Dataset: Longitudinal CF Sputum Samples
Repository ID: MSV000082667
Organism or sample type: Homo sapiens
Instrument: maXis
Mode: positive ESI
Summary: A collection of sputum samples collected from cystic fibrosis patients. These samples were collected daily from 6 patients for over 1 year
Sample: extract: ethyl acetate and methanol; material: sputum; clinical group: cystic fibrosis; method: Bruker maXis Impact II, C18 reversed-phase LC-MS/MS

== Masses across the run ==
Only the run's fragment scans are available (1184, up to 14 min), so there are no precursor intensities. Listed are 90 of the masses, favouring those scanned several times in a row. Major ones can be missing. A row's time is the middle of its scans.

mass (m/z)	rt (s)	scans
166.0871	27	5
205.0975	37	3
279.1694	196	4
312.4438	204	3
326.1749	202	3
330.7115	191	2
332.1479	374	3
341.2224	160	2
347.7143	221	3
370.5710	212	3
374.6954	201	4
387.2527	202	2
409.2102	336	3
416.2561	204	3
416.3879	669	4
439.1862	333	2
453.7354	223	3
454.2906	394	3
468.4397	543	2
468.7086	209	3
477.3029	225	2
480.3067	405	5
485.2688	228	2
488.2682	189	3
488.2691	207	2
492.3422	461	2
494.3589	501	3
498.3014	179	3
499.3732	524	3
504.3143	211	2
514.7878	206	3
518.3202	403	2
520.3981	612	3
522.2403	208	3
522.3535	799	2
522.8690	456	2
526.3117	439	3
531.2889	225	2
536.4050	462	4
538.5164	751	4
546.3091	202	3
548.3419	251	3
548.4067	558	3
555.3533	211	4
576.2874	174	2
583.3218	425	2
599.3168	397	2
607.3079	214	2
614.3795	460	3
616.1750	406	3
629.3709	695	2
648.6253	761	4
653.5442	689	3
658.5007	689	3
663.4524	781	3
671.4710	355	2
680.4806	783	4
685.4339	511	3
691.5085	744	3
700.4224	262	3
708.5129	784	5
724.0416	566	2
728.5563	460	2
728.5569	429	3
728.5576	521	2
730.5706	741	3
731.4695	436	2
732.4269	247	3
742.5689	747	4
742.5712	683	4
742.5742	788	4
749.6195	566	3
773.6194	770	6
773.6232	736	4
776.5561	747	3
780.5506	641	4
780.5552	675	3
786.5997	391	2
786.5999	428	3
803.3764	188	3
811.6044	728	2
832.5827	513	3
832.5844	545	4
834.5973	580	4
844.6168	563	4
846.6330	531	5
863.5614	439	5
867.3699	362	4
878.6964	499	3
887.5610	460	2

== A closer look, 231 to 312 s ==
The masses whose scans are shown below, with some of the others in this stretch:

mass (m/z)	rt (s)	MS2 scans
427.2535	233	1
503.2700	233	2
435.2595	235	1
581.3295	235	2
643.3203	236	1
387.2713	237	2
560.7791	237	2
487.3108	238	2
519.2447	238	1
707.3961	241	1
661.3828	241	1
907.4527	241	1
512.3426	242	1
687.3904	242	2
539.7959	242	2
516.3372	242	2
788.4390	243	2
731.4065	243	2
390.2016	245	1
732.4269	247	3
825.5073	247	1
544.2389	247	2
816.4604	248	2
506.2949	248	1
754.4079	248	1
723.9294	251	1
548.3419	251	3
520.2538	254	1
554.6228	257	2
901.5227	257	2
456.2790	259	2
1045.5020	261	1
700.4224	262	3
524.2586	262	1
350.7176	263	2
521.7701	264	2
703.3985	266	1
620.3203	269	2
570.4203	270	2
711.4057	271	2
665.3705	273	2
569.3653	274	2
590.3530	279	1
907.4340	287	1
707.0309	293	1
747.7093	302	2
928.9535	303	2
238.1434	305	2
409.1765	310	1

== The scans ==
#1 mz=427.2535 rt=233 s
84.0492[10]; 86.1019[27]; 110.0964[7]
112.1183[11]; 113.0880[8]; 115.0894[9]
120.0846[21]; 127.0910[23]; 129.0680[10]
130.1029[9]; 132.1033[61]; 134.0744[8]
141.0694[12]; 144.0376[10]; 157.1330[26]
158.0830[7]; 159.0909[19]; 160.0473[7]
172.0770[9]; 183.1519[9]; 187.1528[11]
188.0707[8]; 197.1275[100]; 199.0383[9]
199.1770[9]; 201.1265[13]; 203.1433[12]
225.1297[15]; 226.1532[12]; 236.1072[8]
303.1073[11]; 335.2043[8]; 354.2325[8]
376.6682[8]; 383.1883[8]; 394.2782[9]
Ion C20H35N4O6+, likely [M+H]+ of C20H34N4O6; structure open. This scan alone may not settle the call. Estimated probability 0.77.
Peaks: 383.1883: C17H27N4O6+ (loss of C3H8); 226.1532: C11H20N3O2+; 203.1433: C14H19O+; 201.1265: C14H17O+; 199.0383: C12H7O3+; 197.1275: C10H17N2O2+; 188.0707: C11H10NO2+; 187.1528: C8H19N4O+; 172.0770: C11H10NO+; 159.0909: C10H11N2+; 157.1330: C8H17N2O+; 141.0694: C11H9+; 132.1033: C6H14NO2+; 129.0680: C10H9+; 110.0964: C7H12N+

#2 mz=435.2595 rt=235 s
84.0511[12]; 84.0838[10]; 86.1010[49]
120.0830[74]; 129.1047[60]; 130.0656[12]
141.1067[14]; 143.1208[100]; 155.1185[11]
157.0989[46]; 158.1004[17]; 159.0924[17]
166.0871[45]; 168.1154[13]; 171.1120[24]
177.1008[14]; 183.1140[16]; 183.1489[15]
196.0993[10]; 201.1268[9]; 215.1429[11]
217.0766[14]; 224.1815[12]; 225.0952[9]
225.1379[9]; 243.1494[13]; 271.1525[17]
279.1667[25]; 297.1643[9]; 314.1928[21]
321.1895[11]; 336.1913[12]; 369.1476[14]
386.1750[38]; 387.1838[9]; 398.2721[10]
Ion formula probably C22H35N4O5+. This scan alone may not settle the call. Some main peaks are unassigned, so the spectrum may be mixed.

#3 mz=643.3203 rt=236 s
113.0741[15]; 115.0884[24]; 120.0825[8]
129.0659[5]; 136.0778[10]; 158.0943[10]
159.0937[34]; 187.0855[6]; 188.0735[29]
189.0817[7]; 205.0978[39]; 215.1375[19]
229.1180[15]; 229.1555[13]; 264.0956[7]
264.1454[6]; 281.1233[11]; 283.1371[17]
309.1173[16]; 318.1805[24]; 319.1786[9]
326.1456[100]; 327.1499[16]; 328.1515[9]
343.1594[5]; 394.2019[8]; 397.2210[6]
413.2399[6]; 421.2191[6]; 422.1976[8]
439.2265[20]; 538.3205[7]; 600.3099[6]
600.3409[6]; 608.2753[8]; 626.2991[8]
Ion formula probably C30H43N8O8+. Estimated probability 0.51.
Peaks: 626.2991: C30H40N7O8+ (loss of NH3); 608.2753: C30H38N7O7+ (loss of H2O + NH3); 600.3099: C29H42N7O7+ (loss of HNCO); 318.1805: C17H24N3O3+; 205.0978: C11H13N2O2+; 187.0855: C11H11N2O+; 158.0943: C11H12N+; 129.0659: C5H9N2O2+

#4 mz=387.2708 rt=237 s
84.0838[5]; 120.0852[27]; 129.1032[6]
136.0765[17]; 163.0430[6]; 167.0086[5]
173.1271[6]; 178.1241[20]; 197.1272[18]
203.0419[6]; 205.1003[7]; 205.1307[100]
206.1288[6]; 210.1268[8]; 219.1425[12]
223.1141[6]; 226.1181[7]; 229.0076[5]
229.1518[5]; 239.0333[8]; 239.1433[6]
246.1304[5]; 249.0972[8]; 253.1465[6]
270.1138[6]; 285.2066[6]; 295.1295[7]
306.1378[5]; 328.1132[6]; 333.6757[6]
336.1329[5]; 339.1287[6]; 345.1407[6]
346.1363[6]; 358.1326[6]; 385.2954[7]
Ion formula C20H36N4NaO2+; adduct and structure open. This scan alone may not settle the call. Estimated probability 0.94.
Peaks: 226.1181: C13H17NNaO+; 223.1141: C8H16N4NaO2+; 206.1288: C11H16N3O+; 178.1241: C11H16NO+; 173.1271: C8H17N2O2+; 136.0765: C8H10NO+; 129.1032: C6H13N2O+

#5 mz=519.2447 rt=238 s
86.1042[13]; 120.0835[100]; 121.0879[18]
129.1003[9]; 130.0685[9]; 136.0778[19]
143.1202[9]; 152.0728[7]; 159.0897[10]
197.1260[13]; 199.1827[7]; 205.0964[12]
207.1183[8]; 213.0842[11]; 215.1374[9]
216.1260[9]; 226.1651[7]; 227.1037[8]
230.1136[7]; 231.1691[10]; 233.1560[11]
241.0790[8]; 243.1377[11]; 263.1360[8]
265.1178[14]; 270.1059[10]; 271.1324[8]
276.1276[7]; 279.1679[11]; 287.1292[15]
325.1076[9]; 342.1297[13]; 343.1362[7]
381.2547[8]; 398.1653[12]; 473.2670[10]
Ion formula probably C25H35N4O8+. This scan alone may not settle the call. Some main peaks are unassigned, so the spectrum may be mixed.

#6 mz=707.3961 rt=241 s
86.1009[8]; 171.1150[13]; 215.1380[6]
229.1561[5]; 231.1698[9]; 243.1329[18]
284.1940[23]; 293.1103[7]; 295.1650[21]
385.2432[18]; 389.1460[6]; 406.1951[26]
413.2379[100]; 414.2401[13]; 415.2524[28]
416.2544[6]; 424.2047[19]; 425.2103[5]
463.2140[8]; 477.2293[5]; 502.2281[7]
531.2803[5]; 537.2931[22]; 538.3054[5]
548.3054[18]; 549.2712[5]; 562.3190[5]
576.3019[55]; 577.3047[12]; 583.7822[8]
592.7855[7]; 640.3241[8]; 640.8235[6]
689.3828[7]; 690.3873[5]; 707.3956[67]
Ion C34H55N6O10+, likely [M+H]+ of C34H54N6O10; structure open. Estimated probability 0.88.
Peaks: 707.3956: C34H55N6O10+ precursor; 689.3828: C34H53N6O9+ (loss of H2O); 562.3190: C28H44N5O7+; 502.2281: C24H32N5O7+; 231.1698: C11H23N2O3+; 215.1380: C10H19N2O3+; 171.1150: C13H15+

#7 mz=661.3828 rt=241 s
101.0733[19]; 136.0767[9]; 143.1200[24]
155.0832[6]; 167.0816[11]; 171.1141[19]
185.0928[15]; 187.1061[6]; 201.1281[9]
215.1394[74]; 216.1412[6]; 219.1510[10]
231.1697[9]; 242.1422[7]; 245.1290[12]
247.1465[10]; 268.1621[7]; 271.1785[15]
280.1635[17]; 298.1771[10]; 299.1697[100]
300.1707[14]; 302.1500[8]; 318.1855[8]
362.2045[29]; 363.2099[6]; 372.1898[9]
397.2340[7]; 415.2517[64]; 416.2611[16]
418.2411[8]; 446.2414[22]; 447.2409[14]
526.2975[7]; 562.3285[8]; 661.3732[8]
Ion formula probably C33H53N6O8+. This scan alone may not settle the call. Estimated probability 0.66.
Peaks: 562.3285: C28H44N5O7+ (loss of C5H9NO); 526.2975: C28H40N5O5+; 446.2414: C22H32N5O5+; 318.1855: C22H24NO+; 247.1465: C19H19+; 242.1422: C13H16N5+; 231.1697: C11H23N2O3+; 219.1510: C13H19N2O+; 215.1394: C10H19N2O3+; 201.1281: C14H17O+; 187.1061: C8H15N2O3+; 185.0928: C8H13N2O3+; 171.1141: C8H15N2O2+; 167.0816: C8H11N2O2+; 155.0832: C12H11+; 136.0767: C8H10NO+

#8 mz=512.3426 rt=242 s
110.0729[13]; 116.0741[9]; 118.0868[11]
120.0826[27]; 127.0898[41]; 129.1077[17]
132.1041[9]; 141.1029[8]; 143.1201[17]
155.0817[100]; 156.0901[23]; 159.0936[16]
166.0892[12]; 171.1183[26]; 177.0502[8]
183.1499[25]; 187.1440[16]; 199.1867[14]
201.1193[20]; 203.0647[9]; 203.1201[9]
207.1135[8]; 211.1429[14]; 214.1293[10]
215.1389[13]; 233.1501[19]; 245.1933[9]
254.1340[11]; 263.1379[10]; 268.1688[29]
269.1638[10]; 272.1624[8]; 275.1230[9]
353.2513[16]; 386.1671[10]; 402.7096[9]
Ion formula probably C25H46N5O6+. This scan alone may not settle the call. Estimated probability 0.72.
Peaks: 275.1230: C11H19N2O6+; 269.1638: C17H21N2O+; 268.1688: C18H22NO+; 263.1379: C14H19N2O3+; 254.1340: C8H20N3O6+; 233.1501: C10H21N2O4+; 215.1389: C10H19N2O3+; 214.1293: C8H16N5O2+; 211.1429: C11H19N2O2+; 207.1135: C11H15N2O2+; 203.0647: C7H11N2O5+; 187.1440: C9H19N2O2+; 183.1499: C10H19N2O+; 177.0502: C5H9N2O5+; 171.1183: C13H15+; 155.0817: C7H11N2O2+; 141.1029: C7H13N2O+; 118.0868: C5H12NO2+

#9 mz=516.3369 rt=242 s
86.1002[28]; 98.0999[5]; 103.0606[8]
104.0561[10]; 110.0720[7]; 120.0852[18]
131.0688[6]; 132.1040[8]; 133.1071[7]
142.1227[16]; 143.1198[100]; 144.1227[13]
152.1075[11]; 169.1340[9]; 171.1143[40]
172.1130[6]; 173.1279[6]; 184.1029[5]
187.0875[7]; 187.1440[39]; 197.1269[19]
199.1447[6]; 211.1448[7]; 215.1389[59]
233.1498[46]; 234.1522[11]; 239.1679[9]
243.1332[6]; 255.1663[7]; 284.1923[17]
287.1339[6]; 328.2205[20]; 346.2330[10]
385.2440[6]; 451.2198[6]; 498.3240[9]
Ion C24H46N5O7+, likely [M+H]+ of C24H45N5O7; structure open. Estimated probability 0.95. Class: Carboxylic acids and derivatives.
Peaks: 498.3240: C24H44N5O6+ (loss of H2O); 287.1339: C11H19N4O5+; 284.1923: C9H26N5O5+; 255.1663: C8H23N4O5+; 243.1332: C11H19N2O4+; 239.1679: C8H23N4O4+; 233.1498: C10H21N2O4+; 215.1389: C10H19N2O3+; 211.1448: C11H19N2O2+; 199.1447: C10H19N2O2+; 197.1269: C10H17N2O2+; 187.1440: C9H19N2O2+; 187.0875: C11H11N2O+; 173.1279: C8H17N2O2+; 172.1130: C12H14N+; 169.1340: C9H17N2O+; 152.1075: C9H14NO+; 142.1227: C8H16NO+; 133.1071: C4H13N4O+; 110.0720: C5H8N3+

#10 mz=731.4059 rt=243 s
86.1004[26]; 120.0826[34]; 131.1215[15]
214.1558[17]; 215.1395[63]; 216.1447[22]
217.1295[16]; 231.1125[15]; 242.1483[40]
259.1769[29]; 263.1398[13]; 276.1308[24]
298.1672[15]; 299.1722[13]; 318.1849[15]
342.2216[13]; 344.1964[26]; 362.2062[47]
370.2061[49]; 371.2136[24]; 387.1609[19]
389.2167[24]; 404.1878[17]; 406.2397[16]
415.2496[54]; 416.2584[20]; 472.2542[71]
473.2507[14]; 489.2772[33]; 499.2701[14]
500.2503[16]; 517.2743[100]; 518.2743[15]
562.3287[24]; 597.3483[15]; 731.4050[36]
Ion C35H55N8O9+, likely [M+H]+ of C35H54N8O9; structure open. Estimated probability 0.76.
Peaks: 731.4050: C35H55N8O9+ precursor; 242.1483: C11H20N3O3+; 231.1125: C13H15N2O2+; 217.1295: C8H17N4O3+; 215.1395: C10H19N2O3+

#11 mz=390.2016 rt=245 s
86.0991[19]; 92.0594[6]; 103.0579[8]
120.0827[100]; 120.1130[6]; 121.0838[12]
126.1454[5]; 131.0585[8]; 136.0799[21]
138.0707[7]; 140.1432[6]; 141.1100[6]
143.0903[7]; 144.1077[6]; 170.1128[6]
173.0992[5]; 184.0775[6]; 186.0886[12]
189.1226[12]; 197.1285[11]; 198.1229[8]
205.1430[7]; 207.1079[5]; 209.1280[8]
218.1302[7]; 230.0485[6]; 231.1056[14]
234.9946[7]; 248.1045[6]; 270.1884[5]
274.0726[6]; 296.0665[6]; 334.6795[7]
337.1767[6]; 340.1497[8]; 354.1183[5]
Ion formula probably C20H28N3O5+. This scan alone may not settle the call. Some main peaks are unassigned, so the spectrum may be mixed.

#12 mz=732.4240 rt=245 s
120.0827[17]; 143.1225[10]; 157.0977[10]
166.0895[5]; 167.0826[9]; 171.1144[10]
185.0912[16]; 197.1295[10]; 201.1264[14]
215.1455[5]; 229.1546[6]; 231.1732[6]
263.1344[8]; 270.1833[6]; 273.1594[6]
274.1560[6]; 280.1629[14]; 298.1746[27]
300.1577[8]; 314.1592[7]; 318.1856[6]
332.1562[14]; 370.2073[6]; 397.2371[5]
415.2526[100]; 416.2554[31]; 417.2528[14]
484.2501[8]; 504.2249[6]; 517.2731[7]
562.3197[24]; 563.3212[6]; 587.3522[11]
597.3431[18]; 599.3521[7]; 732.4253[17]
Ion C36H58N7O9+, likely [M+H]+ of C36H57N7O9; structure open. Estimated probability 0.88.
Peaks: 732.4253: C36H58N7O9+ precursor; 504.2249: C26H34NO9+; 273.1594: C16H21N2O2+; 263.1344: C9H19N4O5+; 231.1732: C16H23O+; 229.1546: C11H21N2O3+; 201.1264: C14H17O+; 197.1295: C10H17N2O2+; 185.0912: C8H13N2O3+; 171.1144: C13H15+; 167.0826: C8H11N2O2+; 157.0977: C7H13N2O2+

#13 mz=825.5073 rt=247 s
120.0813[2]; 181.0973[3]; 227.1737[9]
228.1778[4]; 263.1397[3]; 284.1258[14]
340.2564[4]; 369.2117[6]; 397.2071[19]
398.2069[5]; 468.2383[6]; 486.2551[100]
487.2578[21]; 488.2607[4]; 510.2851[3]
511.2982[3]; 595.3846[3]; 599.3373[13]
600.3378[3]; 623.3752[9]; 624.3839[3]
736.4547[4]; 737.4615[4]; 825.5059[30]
Ion formula probably C39H69N8O11+. Estimated probability 0.76.

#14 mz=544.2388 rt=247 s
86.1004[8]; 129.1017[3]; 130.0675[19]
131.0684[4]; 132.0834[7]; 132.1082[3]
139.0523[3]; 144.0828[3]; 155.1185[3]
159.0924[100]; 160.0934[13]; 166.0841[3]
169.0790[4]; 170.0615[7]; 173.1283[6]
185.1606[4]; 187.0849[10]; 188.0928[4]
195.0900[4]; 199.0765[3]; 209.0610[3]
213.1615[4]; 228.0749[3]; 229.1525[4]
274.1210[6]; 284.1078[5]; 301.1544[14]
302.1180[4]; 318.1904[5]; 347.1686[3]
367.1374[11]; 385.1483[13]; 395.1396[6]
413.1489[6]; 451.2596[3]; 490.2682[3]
Ion C26H34N5O8+, likely [M+H]+ of C26H33N5O8; structure open. Estimated probability 0.73.
Peaks: 385.1483: C19H21N4O5+; 187.0849: C11H11N2O+; 173.1283: C8H17N2O2+; 170.0615: C11H8NO+; 159.0924: C10H11N2+

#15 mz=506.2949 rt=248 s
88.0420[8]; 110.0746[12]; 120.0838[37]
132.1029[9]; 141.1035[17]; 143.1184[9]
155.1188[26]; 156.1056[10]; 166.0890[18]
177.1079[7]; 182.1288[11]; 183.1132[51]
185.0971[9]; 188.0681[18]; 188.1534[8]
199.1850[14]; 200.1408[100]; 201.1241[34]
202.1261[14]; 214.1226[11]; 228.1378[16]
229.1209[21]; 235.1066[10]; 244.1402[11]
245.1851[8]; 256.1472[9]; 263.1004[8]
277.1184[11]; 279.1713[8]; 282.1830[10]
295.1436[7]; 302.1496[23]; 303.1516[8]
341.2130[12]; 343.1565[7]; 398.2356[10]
Ion formula probably C25H40N5O6+. This scan alone may not settle the call. Estimated probability 0.75.
Peaks: 341.2130: C22H29O3+; 302.1496: C16H20N3O3+; 256.1472: C8H22N3O6+; 245.1851: C12H25N2O3+; 244.1402: C9H18N5O3+; 235.1066: C12H15N2O3+; 229.1209: C15H17O2+; 228.1378: C15H18NO+; 214.1226: C14H16NO+; 201.1241: C9H17N2O3+; 185.0971: C13H13O+; 183.1132: C9H15N2O2+; 182.1288: C9H16N3O+; 155.1188: C8H15N2O+; 143.1184: C7H15N2O+; 141.1035: C7H13N2O+; 132.1029: C6H14NO2+

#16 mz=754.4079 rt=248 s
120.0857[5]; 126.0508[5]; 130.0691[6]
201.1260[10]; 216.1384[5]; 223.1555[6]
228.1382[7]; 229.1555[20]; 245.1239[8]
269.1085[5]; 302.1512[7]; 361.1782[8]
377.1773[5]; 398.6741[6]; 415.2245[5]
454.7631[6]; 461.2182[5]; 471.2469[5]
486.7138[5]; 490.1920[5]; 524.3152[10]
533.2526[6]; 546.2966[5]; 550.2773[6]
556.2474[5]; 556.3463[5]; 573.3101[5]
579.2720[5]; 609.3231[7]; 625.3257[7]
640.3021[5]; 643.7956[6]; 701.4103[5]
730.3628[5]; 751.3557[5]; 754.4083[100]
Elutes with scan 12, and the two masses fit one molecule, C36H57N7O9, as [M+H]+ there and [M+Na]+ here. That would make the ion C36H57N7NaO9+.
Peaks: 754.4083: C36H57N7NaO9+ precursor; 216.1384: C14H18NO+

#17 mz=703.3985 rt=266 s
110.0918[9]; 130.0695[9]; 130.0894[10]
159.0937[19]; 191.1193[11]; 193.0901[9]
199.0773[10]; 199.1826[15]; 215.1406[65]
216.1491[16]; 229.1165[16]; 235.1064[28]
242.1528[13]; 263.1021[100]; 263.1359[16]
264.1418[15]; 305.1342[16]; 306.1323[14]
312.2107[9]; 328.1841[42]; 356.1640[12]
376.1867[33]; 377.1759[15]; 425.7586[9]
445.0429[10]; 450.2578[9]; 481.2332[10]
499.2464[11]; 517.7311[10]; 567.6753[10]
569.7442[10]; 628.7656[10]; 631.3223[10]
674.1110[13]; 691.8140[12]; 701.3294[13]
Ion C35H55N6O9+, likely [M+H]+ of C35H54N6O9; structure open. This scan alone may not settle the call. Estimated probability 0.73.
Peaks: 312.2107: C12H30N3O6+; 242.1528: C16H20NO+; 235.1064: C12H15N2O3+; 216.1491: C13H18N3+; 191.1193: C11H15N2O+

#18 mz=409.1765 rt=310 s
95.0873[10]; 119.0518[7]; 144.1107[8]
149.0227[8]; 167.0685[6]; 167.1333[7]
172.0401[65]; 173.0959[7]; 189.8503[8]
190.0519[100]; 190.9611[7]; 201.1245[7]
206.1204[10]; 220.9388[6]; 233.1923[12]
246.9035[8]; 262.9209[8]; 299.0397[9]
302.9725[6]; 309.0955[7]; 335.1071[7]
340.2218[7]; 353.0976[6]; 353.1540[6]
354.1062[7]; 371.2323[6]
Ion formula probably C23H25N2O5+. This scan alone may not settle the call. Estimated probability 0.70.
Peaks: 173.0959: C12H13O+; 172.0401: C10H6NO2+; 167.0685: C9H11O3+; 149.0227: C8H5O3+

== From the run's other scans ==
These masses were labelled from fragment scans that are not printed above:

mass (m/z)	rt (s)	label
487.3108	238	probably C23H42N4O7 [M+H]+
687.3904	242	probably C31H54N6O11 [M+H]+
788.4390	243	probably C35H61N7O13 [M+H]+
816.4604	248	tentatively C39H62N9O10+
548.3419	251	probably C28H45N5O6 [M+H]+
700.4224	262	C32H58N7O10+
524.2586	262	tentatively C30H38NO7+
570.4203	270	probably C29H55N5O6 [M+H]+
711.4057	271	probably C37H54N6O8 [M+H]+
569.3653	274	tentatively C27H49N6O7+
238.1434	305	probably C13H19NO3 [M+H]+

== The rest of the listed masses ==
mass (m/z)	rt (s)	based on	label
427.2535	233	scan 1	probably C20H34N4O6 [M+H]+
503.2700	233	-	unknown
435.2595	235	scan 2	tentatively C22H35N4O5+ (the spectrum may be mixed)
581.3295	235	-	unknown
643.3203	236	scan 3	tentatively C30H43N8O8+
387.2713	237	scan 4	probably C20H36N4NaO2+
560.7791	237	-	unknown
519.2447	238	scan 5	tentatively C25H35N4O8+ (the spectrum may be mixed)
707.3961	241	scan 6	probably C34H54N6O10 [M+H]+
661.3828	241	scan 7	tentatively C33H53N6O8+
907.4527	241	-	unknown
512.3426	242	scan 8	tentatively C25H46N5O6+
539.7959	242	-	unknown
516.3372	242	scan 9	probably C24H45N5O7 [M+H]+
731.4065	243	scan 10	probably C35H54N8O9 [M+H]+
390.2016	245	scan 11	tentatively C20H28N3O5+ (the spectrum may be mixed)
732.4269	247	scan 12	probably C36H57N7O9 [M+H]+
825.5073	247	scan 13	tentatively C39H69N8O11+
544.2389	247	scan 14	probably C26H33N5O8 [M+H]+
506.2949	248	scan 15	tentatively C25H40N5O6+
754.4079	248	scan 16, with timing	probably [M+Na]+ of the molecule that gives 732.4269 (C36H57N7O9)
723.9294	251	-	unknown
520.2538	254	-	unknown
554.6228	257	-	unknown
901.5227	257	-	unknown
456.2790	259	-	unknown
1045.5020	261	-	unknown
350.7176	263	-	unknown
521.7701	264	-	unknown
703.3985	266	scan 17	probably C35H54N6O9 [M+H]+
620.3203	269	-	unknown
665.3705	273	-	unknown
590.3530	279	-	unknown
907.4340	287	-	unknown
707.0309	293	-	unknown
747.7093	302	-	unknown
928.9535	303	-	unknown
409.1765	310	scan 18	tentatively C23H25N2O5+

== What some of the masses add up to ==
- At 247 s, 2 masses probably come from one molecule, C36H57N7O9: 732.4269 [M+H]+ and 754.4079 [M+Na]+.